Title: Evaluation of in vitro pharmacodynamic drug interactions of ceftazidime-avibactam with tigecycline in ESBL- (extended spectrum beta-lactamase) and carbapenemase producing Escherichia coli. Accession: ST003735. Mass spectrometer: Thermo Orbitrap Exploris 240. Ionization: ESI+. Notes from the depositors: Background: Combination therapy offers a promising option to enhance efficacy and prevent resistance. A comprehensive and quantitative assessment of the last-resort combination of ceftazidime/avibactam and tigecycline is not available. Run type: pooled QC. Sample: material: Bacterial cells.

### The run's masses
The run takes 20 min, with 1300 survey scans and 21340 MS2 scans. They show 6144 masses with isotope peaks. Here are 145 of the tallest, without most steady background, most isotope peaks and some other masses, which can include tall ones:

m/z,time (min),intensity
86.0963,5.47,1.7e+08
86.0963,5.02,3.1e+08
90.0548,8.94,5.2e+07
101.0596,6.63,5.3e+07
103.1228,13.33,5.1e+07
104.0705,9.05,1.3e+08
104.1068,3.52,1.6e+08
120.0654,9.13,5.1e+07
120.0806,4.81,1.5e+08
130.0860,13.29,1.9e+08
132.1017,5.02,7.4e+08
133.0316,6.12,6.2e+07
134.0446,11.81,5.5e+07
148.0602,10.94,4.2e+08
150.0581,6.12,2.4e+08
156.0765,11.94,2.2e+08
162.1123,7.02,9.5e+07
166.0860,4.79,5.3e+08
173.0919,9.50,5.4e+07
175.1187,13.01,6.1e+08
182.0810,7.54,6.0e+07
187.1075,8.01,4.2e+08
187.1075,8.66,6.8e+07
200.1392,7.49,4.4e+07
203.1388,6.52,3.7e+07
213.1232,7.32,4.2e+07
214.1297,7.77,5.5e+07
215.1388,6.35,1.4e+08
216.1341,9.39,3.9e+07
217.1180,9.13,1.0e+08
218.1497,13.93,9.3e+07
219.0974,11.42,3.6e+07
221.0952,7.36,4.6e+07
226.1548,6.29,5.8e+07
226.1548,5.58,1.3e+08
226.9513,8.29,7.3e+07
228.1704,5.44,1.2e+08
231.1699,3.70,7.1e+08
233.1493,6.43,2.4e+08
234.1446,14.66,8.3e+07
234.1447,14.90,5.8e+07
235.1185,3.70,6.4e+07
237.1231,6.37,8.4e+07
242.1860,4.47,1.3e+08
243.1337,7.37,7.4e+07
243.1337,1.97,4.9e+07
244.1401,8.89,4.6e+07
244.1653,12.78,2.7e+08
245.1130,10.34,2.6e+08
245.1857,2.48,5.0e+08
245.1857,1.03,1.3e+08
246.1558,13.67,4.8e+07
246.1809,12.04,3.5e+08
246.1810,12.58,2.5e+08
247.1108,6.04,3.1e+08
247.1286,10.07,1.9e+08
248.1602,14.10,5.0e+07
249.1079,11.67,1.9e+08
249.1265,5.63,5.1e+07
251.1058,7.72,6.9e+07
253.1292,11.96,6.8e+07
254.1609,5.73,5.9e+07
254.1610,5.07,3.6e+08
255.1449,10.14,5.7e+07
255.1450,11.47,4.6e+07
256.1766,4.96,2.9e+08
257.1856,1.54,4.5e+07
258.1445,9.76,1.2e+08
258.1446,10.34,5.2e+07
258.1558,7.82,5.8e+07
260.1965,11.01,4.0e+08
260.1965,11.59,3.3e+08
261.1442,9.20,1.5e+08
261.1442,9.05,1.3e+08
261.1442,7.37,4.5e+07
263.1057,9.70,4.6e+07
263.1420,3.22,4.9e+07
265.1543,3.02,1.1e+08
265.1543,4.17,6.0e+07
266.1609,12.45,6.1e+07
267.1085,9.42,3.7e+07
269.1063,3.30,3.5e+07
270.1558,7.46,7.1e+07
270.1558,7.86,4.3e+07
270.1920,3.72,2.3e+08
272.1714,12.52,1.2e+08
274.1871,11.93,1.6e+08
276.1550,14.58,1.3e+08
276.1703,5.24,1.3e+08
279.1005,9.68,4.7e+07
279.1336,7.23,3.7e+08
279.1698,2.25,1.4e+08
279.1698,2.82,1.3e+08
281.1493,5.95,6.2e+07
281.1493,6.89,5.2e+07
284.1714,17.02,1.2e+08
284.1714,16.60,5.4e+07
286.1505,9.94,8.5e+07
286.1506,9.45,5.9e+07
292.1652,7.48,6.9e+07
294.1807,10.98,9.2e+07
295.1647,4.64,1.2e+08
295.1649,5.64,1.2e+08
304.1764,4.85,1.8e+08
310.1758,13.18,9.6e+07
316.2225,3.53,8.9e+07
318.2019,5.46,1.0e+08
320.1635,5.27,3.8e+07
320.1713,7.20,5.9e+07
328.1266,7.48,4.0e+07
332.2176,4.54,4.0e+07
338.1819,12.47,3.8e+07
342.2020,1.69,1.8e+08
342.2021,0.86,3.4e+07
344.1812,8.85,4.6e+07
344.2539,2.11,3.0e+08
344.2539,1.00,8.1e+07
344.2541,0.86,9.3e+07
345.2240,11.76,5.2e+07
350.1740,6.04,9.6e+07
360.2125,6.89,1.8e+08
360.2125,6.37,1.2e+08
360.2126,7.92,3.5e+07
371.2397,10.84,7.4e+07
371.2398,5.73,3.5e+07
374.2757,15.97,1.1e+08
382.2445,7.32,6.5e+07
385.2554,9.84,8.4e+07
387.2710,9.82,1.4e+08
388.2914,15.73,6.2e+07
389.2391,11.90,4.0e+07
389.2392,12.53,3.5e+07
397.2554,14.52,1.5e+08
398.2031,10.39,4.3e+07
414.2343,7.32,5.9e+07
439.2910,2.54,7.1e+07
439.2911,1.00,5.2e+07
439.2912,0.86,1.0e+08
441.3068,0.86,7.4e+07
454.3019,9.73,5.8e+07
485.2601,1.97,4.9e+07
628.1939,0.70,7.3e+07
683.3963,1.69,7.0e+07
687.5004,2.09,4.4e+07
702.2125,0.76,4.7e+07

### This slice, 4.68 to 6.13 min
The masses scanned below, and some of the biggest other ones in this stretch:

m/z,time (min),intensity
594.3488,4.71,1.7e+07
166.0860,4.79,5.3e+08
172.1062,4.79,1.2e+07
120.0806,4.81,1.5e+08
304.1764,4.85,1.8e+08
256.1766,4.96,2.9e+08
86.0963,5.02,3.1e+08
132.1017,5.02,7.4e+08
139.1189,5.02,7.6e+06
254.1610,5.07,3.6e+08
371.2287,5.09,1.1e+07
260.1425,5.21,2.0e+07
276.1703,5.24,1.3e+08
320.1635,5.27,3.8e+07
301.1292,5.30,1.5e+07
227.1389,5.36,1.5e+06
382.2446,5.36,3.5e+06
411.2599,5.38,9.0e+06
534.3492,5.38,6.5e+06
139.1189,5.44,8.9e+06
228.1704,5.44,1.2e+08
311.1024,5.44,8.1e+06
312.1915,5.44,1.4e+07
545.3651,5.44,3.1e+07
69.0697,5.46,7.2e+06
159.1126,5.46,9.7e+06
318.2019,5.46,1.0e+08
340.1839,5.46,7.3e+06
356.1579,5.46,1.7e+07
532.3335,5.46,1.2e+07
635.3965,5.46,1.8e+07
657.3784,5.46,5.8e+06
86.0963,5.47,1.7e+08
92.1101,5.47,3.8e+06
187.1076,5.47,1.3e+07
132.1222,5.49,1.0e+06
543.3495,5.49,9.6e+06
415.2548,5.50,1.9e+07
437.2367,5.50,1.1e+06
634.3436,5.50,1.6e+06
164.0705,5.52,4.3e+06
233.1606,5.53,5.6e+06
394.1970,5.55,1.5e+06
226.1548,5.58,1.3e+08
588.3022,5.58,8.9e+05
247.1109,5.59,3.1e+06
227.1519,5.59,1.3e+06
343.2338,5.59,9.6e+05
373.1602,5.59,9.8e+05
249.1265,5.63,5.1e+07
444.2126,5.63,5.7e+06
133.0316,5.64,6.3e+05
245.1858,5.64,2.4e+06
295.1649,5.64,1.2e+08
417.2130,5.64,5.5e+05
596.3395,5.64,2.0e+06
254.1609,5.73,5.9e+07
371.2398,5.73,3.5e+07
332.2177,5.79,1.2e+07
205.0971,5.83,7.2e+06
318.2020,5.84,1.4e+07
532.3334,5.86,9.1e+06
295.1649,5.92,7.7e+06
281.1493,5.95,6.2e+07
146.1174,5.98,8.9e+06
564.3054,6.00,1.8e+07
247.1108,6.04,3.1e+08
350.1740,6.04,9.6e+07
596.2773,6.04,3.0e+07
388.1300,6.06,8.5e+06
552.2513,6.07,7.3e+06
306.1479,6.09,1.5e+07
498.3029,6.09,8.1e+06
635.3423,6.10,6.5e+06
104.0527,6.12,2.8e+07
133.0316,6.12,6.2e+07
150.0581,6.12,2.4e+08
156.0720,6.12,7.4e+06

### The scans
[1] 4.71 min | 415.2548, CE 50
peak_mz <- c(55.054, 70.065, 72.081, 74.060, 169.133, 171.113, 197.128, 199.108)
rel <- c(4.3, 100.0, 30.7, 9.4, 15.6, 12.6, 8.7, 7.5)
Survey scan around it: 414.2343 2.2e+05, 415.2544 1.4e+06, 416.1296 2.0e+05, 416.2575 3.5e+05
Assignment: Likely formula C19H34N4O6 ([M+H]+, ion C19H35N4O6+).
Chance of each structure for C19H34N4O6 [M+H]+: CC(C)C(NC(=O)C(NC(=O)C1CCCN1C(=O)C(N)C(C)O)C(C)C)C(=O)O (in silico): 0.21; other: 0.79
Peak formulas, by exact mass: 55.054 C4H7+; 70.065 C4H8N+; 72.081 C4H10N+; 74.060 C3H8NO+; 169.133 C9H17N2O+; 171.113 C8H15N2O2+; 197.128 C10H17N2O2+; 199.108 C9H15N2O3+

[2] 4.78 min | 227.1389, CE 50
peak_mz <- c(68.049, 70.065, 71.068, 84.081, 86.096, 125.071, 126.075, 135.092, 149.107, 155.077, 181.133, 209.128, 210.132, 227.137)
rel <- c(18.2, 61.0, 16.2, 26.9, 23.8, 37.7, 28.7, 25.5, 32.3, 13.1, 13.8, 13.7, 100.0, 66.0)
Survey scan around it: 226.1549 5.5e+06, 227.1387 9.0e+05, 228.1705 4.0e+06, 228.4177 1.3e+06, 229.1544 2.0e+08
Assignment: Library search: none. No formula scored well. Precursor loses H2O to 209.128, CH2O2 to 181.133. By mass alone: 149.107 C9H13N2+, 135.092 C8H11N2+, 125.071 C6H9N2O+, 86.096 C5H12N+, 84.081 C5H10N+, 70.065 C4H8N+, 68.049 C4H6N+.

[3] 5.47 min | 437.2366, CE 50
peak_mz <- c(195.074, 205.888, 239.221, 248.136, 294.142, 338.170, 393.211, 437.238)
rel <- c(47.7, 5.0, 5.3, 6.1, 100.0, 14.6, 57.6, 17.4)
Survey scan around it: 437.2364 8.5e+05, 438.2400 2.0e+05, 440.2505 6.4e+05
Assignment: This mass peaks at the same time as that of scan 1, and the two masses fit one molecule, C19H34N4O6, as [M+H]+ there and [M+Na]+ here. That would make the ion C19H34N4NaO6+.
Chance of each structure for C19H34N4O6 [M+Na]+: CC(C)C(NC(=O)C(NC(=O)C1CCCN1C(=O)C(N)C(C)O)C(C)C)C(=O)O (in silico): 0.12; CC(C)C(N)C(=O)N1CCCC1C(=O)NC(C(=O)NC(C(=O)O)C(C)C)C(C)O (in silico): 0.04; other: 0.84
Peak formulas, by exact mass: 195.074 C7H12N2NaO3+; 239.221 C11H28N4Na+; 248.136 C11H19N3NaO2+; 294.142 C12H21N3NaO4+; 338.170 C16H24N3O5+; 393.211 C17H30N4NaO5+; 437.238 C19H34N4NaO6+ (precursor)

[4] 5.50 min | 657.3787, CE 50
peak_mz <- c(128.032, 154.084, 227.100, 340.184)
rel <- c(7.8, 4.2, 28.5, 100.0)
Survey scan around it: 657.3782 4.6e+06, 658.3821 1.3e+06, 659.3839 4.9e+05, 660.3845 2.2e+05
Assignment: The ion is C28H54N6NaO10+.
Peak formulas, by exact mass: 128.032 C3H7NNaO3+; 154.084 C6H13NNaO2+; 227.100 C8H16N2NaO4+; 340.184 C14H27N3NaO5+

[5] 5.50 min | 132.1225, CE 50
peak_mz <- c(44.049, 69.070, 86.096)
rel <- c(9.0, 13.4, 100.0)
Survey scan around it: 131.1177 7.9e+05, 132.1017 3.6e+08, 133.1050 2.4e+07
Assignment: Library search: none. No formula scored well. The spectrum may be mixed.

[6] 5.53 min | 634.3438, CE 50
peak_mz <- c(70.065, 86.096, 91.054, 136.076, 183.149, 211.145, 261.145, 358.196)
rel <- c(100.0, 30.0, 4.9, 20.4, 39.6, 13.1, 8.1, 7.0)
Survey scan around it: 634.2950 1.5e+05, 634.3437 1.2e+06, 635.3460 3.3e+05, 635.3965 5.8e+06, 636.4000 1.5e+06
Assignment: Likely formula C31H47N5O9 ([M+H]+, ion C31H48N5O9+).
Peak formulas, by exact mass: 70.065 C4H8N+; 86.096 C5H12N+; 91.054 C7H7+; 136.076 C8H10NO+; 183.149 C10H19N2O+; 211.145 C11H19N2O2+; 358.196 C16H28N3O6+

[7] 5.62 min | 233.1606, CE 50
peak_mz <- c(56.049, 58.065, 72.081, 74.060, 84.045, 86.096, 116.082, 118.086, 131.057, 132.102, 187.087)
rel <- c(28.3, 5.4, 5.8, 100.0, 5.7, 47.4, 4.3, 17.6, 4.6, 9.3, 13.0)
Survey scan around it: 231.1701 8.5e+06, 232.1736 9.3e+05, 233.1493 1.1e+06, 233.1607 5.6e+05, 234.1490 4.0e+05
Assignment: The ion is C9H21N4O3+.
Peak formulas, by exact mass: 56.049 C3H6N+; 58.065 C3H8N+; 72.081 C4H10N+; 74.060 C3H8NO+; 84.045 C4H6NO+; 86.096 C5H12N+; 116.082 C4H10N3O+; 118.086 C5H12NO2+; 132.102 C6H14NO2+

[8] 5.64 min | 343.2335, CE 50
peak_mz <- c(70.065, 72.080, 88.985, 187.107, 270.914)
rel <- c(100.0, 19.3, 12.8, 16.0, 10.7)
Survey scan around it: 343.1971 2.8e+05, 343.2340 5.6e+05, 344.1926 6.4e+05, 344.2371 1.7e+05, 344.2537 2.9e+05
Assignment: Likely formula C16H30N4O4 ([M+H]+, ion C16H31N4O4+). A better scan would help confirm this.
Peak formulas, by exact mass: 70.065 C4H8N+; 72.080 C4H10N+; 187.107 C8H15N2O3+

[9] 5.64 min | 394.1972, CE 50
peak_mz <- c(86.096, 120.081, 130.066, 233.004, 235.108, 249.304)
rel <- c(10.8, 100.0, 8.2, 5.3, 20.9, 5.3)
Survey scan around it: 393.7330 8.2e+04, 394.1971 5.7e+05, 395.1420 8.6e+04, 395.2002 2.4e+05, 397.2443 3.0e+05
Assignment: Likely formula C19H27N3O6 ([M+H]+, ion C19H28N3O6+). Class: Polypeptides.
Peak formulas, by exact mass: 86.096 C5H12N+; 120.081 C8H10N+; 235.108 C12H15N2O3+

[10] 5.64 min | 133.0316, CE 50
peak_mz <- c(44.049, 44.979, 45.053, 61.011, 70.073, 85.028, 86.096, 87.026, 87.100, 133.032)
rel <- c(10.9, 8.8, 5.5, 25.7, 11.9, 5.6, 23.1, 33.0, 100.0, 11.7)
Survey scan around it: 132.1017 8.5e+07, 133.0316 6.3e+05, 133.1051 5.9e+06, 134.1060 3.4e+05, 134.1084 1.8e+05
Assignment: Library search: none. No formula scored well. Precursor loses CH2O2 to 87.026. By mass alone: 85.028 C4H5O2+. The spectrum may be mixed.

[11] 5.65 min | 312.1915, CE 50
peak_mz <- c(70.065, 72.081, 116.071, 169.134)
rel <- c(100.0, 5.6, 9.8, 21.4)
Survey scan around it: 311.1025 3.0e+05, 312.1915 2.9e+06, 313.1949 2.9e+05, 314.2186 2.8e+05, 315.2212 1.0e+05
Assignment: Tentatively Pro-Val-Pro, CC(C)C(NC(=O)C1CCCN1)C(=O)N1CCCC1C(=O)O or a related isomer (C15H25N3O4, [M+H]+). Class: Carboxylic acids and derivatives.
Peak formulas, by exact mass: 70.065 C4H8N+; 72.081 C4H10N+; 116.071 C5H10NO2+; 169.134 C9H17N2O+

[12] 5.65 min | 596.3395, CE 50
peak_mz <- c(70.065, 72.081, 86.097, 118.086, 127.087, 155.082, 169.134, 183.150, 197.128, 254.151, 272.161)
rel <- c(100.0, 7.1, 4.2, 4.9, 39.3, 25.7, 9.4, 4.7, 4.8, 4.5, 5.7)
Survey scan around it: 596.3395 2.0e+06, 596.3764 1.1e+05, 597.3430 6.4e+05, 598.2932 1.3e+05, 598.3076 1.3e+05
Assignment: The ion is C27H46N7O8+.
Peak formulas, by exact mass: 70.065 C4H8N+; 72.081 C4H10N+; 86.097 C5H12N+; 118.086 C5H12NO2+; 127.087 C6H11N2O+; 155.082 C7H11N2O2+; 169.134 C9H17N2O+; 183.150 C10H19N2O+; 197.128 C10H17N2O2+; 272.161 C13H18N7+

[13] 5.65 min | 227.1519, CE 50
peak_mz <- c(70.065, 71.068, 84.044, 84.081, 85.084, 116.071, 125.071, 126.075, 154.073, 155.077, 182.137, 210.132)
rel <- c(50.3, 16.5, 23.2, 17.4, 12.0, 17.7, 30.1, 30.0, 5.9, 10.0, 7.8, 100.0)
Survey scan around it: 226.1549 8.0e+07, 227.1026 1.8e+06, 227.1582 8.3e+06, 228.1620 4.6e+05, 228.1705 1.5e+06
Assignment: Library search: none. No formula scored well. By mass alone: 125.071 C6H9N2O+, 116.071 C5H10NO2+, 84.081 C5H10N+, 84.044 C4H6NO+, 70.065 C4H8N+. The spectrum may be mixed.

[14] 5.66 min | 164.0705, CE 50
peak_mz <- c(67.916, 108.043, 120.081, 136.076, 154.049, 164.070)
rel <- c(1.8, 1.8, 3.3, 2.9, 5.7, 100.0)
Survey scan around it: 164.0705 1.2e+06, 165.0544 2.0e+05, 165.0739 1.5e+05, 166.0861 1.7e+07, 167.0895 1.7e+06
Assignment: Likely formula C9H9NO2 ([M+H]+, ion C9H10NO2+).
Chance of each structure: 4-phenyl-1,3-oxazolidin-2-one, O=C1NC(c2ccccc2)CO1 as [M+H]+: 0.28; 8-methyl-4-oxa-2-azabicyclo[4.2.2]deca-1(8),6,9-trien-3-one, Cc1cc2ccc1NC(=O)OC2 as [M+H]+: 0.13; 1-ethyl-6-methyl-4-oxopyridine-3-carboxylic acid, CCn1cc(C(=O)O)c(=O)cc1C as [M+H-H2O]+: 0.09; other: 0.50
Peak formulas, by exact mass: 108.043 C6H6NO+; 120.081 C8H10N+; 136.076 C8H10NO+; 164.070 C9H10NO2+ (precursor)

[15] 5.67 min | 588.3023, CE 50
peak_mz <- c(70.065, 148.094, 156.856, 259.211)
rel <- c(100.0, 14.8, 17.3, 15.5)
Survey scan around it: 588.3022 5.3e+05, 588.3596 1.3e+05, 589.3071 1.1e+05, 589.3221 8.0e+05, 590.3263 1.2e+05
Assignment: Tentatively CC(C)C(NC(=O)C1CCCN1)C(=O)NC(CCC(=O)O)C(=O)N1CCCC1C(=O)NC(Cc1ccccc1)C(=O)O or a related isomer (C29H41N5O8, [M+H]+). A better scan would help confirm this.
Chance of each structure for C29H41N5O8 [M+H]+: CC(C)C(NC(=O)C1CCCN1)C(=O)NC(CCC(=O)O)C(=O)N1CCCC1C(=O)NC(Cc1ccccc1)C(=O)O: 0.35; CC(C)C(N)C(=O)N1CCCC1C(=O)NC(CCC(=O)O)C(=O)N1CCCC1C(=O)NC(Cc1ccccc1)C(=O)O (in silico): 0.05; other: 0.60
Peak formulas, by exact mass: 70.065 C4H8N+

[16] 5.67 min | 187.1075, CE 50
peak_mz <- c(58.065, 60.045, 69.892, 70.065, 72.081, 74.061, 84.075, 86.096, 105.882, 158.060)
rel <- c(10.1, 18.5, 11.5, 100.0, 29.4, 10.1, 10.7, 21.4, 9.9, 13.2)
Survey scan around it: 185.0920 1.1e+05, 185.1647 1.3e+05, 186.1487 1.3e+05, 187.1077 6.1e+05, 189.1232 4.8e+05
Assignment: Likely formula C8H14N2O3 ([M+H]+, ion C8H15N2O3+). Class: Carboxylic acids and derivatives.
Chance of each structure for C8H14N2O3 [M+H]+: 3-(hydroxymethyl)-6-propan-2-ylpiperazine-2,5-dione, CC(C)C1NC(=O)C(CO)NC1=O: 0.06; H-pro-ala-oh, CC(NC(=O)C1CCCN1)C(=O)O: 0.04; other: 0.90
Peak formulas, by exact mass: 58.065 C3H8N+; 60.045 C2H6NO+; 70.065 C4H8N+; 72.081 C4H10N+; 74.061 C3H8NO+; 86.096 C5H12N+

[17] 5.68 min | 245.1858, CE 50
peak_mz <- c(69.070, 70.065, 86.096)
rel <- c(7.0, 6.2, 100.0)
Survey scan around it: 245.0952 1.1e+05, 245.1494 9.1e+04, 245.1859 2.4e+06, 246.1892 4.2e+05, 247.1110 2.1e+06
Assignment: Tentatively H-Leu-Ile-OH, CCC(C)C(NC(=O)C(N)CC(C)C)C(=O)O or a related isomer (C12H24N2O3, [M+H]+).
Peak formulas, by exact mass: 69.070 C5H9+; 70.065 C4H8N+; 86.096 C5H12N+

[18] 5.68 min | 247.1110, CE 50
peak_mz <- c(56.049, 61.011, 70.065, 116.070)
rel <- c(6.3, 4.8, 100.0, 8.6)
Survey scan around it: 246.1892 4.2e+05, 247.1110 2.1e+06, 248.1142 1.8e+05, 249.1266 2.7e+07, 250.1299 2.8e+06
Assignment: [M+H]+ of C10H18N2O3S; probably Methionylproline, CSCCC(N)C(=O)N1CCCC1C(=O)O or a near isomer. Class: Carboxylic acids and derivatives.
Peak formulas, by exact mass: 56.049 C3H6N+; 61.011 C2H5S+; 70.065 C4H8N+; 116.070 C5H10NO2+

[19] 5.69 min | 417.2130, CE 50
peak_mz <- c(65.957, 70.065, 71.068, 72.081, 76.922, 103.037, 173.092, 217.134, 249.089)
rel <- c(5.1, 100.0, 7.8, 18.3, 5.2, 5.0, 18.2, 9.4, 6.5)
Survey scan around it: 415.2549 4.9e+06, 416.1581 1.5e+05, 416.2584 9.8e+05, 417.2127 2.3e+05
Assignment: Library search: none. Ranked ion formulas (unconfirmed): C21H29N4O5+, score 0.35. By mass alone: 173.092 C7H13N2O3+, 72.081 C4H10N+, 70.065 C4H8N+.

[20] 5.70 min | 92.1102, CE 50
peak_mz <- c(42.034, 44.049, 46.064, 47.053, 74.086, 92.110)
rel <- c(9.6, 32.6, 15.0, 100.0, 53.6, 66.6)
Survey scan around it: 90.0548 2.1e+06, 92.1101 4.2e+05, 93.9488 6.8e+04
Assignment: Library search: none. No formula scored well. Precursor loses C2H7N to 47.053.

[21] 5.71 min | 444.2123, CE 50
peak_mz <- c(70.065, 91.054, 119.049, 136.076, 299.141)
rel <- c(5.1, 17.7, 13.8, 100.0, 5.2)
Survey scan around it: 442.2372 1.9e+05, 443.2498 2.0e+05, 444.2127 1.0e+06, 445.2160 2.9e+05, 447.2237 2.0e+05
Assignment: [M+H]+ of C23H29N3O6; probably Tyr-Tyr-Val, CC(C)C(NC(=O)C(Cc1ccc(O)cc1)NC(=O)C(N)Cc1ccc(O)cc1)C(=O)O or a near isomer.
Peak formulas, by exact mass: 70.065 C4H8N+; 91.054 C7H7+; 119.049 C8H7O+; 136.076 C8H10NO+

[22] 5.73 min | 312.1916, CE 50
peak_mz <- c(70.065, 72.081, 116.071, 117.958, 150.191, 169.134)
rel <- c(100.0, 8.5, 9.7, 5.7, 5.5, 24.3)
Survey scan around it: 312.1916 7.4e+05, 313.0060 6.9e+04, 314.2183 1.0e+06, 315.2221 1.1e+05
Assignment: Tentatively Pro-Val-Pro, CC(C)C(NC(=O)C1CCCN1)C(=O)N1CCCC1C(=O)O or a related isomer (C15H25N3O4, [M+H]+).
Peak formulas, by exact mass: 70.065 C4H8N+; 72.081 C4H10N+; 116.071 C5H10NO2+; 169.134 C9H17N2O+

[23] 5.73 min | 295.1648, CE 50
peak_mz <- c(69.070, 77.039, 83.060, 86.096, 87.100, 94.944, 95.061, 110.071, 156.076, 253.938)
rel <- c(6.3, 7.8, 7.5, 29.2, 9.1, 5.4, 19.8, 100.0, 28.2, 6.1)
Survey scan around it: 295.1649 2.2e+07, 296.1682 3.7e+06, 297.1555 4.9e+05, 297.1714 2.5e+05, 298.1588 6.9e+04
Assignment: Ion formula probably C15H23N2O4+.

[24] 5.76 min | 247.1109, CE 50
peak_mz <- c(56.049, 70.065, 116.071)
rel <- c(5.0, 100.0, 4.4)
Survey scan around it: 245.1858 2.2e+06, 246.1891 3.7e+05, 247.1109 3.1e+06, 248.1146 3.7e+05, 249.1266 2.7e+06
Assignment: [M+H]+ of C10H18N2O3S; probably Methionylproline, CSCCC(N)C(=O)N1CCCC1C(=O)O or a near isomer.
Peak formulas, by exact mass: 56.049 C3H6N+; 70.065 C4H8N+; 116.071 C5H10NO2+

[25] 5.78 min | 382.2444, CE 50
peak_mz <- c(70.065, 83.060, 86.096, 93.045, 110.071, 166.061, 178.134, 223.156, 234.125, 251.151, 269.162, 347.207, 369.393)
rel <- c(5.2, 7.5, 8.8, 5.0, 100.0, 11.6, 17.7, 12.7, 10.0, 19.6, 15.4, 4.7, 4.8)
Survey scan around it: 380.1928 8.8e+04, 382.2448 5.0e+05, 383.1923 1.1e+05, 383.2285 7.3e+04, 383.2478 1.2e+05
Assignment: Likely formula C18H31N5O4 ([M+H]+, ion C18H32N5O4+).
Chance of each structure for C18H31N5O4 [M+H]+: CC(C)CC(N)C(=O)NC(Cc1cnc[nH]1)C(=O)NC(CC(C)C)C(=O)O: 0.15; CCC(C)C(NC(=O)C(Cc1cnc[nH]1)NC(=O)C(N)CC(C)C)C(=O)O: 0.09; CCC(C)C(N)C(=O)NC(Cc1cnc[nH]1)C(=O)NC(CC(C)C)C(=O)O: 0.05; CCC(C)C(N)C(=O)NC(Cc1cnc[nH]1)C(=O)NC(C(=O)O)C(C)CC: 0.04; other: 0.67
Peak formulas, by exact mass: 70.065 C4H8N+; 83.060 C4H7N2+; 86.096 C5H12N+; 93.045 C5H5N2+; 110.071 C5H8N3+; 166.061 C7H8N3O2+; 178.134 C10H16N3+; 223.156 C11H19N4O+; 234.125 C14H18O3+•; 251.151 C14H21NO3+•; 269.162 C14H23NO4+•; 347.207 C18H27N4O3+

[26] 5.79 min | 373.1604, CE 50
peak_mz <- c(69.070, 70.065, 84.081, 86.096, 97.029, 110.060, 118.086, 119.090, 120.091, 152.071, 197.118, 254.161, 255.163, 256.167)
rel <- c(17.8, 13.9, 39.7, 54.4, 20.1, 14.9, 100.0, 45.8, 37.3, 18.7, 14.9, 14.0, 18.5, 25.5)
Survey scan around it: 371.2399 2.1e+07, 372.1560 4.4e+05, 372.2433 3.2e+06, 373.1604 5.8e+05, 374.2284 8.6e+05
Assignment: Ion formula probably C14H27N3NaO5S+. The selected precursor is its M+1 isotope peak.

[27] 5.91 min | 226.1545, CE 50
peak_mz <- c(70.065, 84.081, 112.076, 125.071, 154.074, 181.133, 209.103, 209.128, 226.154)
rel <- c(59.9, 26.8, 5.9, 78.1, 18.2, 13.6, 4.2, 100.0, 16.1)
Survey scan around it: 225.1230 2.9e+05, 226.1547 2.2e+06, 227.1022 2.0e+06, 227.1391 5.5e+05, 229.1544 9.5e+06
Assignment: Likely formula C11H19N3O2 ([M+H]+, ion C11H20N3O2+). Class: Carboxylic acids and derivatives.
Peak formulas, by exact mass: 70.065 C4H8N+; 84.081 C5H10N+; 112.076 C6H10NO+; 125.071 C6H9N2O+; 154.074 C7H10N2O2+•; 181.133 C10H17N2O+; 209.128 C11H17N2O2+; 226.154 C11H20N3O2+ (precursor)

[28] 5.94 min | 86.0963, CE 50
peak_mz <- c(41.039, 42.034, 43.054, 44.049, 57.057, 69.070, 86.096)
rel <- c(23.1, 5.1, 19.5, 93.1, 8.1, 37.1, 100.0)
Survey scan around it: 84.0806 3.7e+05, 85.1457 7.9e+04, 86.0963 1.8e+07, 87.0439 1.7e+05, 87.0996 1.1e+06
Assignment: The ion is C5H12N+. May be an in-source fragment.
Peak formulas, by exact mass: 41.039 C3H5+; 42.034 C2H4N+; 43.054 C3H7+; 44.049 C2H6N+; 69.070 C5H9+; 86.096 C5H12N+ (precursor)

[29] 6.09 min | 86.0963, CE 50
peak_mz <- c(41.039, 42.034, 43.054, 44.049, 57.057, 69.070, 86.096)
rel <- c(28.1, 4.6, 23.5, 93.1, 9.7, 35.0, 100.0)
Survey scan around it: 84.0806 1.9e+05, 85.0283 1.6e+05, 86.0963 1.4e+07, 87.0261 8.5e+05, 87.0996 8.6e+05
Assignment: The ion is C5H12N+. May be an in-source fragment.
Peak formulas, by exact mass: 41.039 C3H5+; 42.034 C2H4N+; 43.054 C3H7+; 44.049 C2H6N+; 69.070 C5H9+; 86.096 C5H12N+ (precursor)

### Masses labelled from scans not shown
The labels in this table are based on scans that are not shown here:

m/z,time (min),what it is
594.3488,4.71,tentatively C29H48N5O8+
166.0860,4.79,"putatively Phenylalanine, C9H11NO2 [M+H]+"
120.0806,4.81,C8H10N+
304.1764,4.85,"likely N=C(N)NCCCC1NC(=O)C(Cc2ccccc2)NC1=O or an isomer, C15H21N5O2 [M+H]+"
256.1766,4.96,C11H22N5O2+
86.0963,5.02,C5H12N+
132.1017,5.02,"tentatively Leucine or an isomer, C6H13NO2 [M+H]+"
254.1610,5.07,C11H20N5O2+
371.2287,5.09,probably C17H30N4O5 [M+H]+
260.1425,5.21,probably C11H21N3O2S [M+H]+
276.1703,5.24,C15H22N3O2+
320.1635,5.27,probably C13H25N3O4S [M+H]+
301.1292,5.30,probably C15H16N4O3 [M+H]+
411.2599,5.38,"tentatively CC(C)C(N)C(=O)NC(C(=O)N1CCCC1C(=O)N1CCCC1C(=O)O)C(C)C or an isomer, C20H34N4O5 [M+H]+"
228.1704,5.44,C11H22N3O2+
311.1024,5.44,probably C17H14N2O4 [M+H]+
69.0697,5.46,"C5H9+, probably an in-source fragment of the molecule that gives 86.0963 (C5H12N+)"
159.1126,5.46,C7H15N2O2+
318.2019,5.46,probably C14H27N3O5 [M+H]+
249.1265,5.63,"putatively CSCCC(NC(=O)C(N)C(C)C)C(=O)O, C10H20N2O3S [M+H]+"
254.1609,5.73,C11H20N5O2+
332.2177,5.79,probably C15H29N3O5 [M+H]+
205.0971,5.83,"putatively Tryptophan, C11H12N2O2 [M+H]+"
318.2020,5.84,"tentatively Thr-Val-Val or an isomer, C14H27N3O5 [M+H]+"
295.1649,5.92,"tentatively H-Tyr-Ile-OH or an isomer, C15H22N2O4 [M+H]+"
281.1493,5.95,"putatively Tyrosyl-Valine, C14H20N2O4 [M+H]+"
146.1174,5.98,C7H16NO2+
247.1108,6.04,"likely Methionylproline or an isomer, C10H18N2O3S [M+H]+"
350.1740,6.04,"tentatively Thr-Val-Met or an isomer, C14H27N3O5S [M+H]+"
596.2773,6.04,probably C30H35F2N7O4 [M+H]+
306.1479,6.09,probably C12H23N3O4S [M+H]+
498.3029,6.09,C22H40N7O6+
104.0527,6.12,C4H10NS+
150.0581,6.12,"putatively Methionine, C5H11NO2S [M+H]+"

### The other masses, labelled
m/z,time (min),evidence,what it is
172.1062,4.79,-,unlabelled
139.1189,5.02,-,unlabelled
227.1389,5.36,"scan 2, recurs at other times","unlabelled (perhaps background, or a peak's tail)"
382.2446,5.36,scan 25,probably C18H31N5O4 [M+H]+
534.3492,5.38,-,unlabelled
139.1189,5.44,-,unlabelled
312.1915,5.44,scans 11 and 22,"tentatively Pro-Val-Pro or an isomer, C15H25N3O4 [M+H]+"
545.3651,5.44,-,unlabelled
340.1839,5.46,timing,probably [M+Na]+ of the molecule that gives 318.2019 (C14H27N3O5)
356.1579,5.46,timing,probably [M+K]+ of the molecule that gives 318.2019 (C14H27N3O5)
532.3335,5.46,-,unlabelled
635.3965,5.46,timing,probably [2M+H]+ of the molecule that gives 318.2019 (C14H27N3O5)
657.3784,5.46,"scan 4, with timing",probably [2M+Na]+ of the molecule that gives 318.2019 (C14H27N3O5)
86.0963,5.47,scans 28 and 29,C5H12N+
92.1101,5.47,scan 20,unlabelled
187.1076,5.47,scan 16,probably C8H14N2O3 [M+H]+
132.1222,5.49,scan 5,unlabelled
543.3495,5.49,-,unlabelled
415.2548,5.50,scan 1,probably C19H34N4O6 [M+H]+
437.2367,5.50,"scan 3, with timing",probably [M+Na]+ of the molecule that gives 415.2548 (C19H34N4O6)
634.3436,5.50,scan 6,probably C31H47N5O9 [M+H]+
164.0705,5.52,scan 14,probably C9H9NO2 [M+H]+
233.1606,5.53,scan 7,C9H21N4O3+
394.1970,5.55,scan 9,probably C19H27N3O6 [M+H]+
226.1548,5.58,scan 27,probably C11H19N3O2 [M+H]+
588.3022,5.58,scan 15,"tentatively CC(C)C(NC(=O)C1CCCN1)C(=O)NC(CCC(=O)O)C(=O)N1CCCC1C(=O)NC(Cc1ccccc1)C(=O)O or an isomer, C29H41N5O8 [M+H]+"
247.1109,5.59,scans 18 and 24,"likely Methionylproline or an isomer, C10H18N2O3S [M+H]+"
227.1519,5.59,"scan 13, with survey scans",probably an isotope peak of 226.1548
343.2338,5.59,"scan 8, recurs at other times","probably C16H30N4O4 [M+H]+ (perhaps background, or a peak's tail)"
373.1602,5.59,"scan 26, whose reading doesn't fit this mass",unlabelled
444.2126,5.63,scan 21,"likely Tyr-Tyr-Val or an isomer, C23H29N3O6 [M+H]+"
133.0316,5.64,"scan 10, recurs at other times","unlabelled (perhaps background, or a peak's tail)"
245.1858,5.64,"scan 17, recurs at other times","tentatively H-Leu-Ile-OH or an isomer, C12H24N2O3 [M+H]+ (perhaps background, or a peak's tail)"
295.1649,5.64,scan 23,tentatively C15H23N2O4+
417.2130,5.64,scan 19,unlabelled
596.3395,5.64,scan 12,C27H46N7O8+
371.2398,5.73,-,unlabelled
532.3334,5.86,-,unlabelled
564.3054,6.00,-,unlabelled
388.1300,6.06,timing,probably [M+K]+ of the molecule that gives 350.1740 (tentatively Thr-Val-Met or an isomer)
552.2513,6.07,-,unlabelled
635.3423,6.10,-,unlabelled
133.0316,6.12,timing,probably [M+H-NH3]+ of the molecule that gives 150.0581 (putatively Methionine)
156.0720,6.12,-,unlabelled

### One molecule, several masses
- At 5.46 min, 5 masses probably come from one molecule, C14H27N3O5: 318.2019 [M+H]+, 340.1839 [M+Na]+, 356.1579 [M+K]+, 635.3965 [2M+H]+ and 657.3784 [2M+Na]+.
- At 5.50 min, 2 masses probably come from one molecule, C19H34N4O6: 415.2548 [M+H]+ and 437.2367 [M+Na]+.
- At 6.04 min, 2 masses probably come from one molecule, tentatively Thr-Val-Met or an isomer (C14H27N3O5S): 350.1740 [M+H]+ and 388.1300 [M+K]+.
- At 6.12 min, 2 masses probably come from one molecule, putatively Methionine (C5H11NO2S): 150.0581 [M+H]+ and 133.0316 [M+H-NH3]+.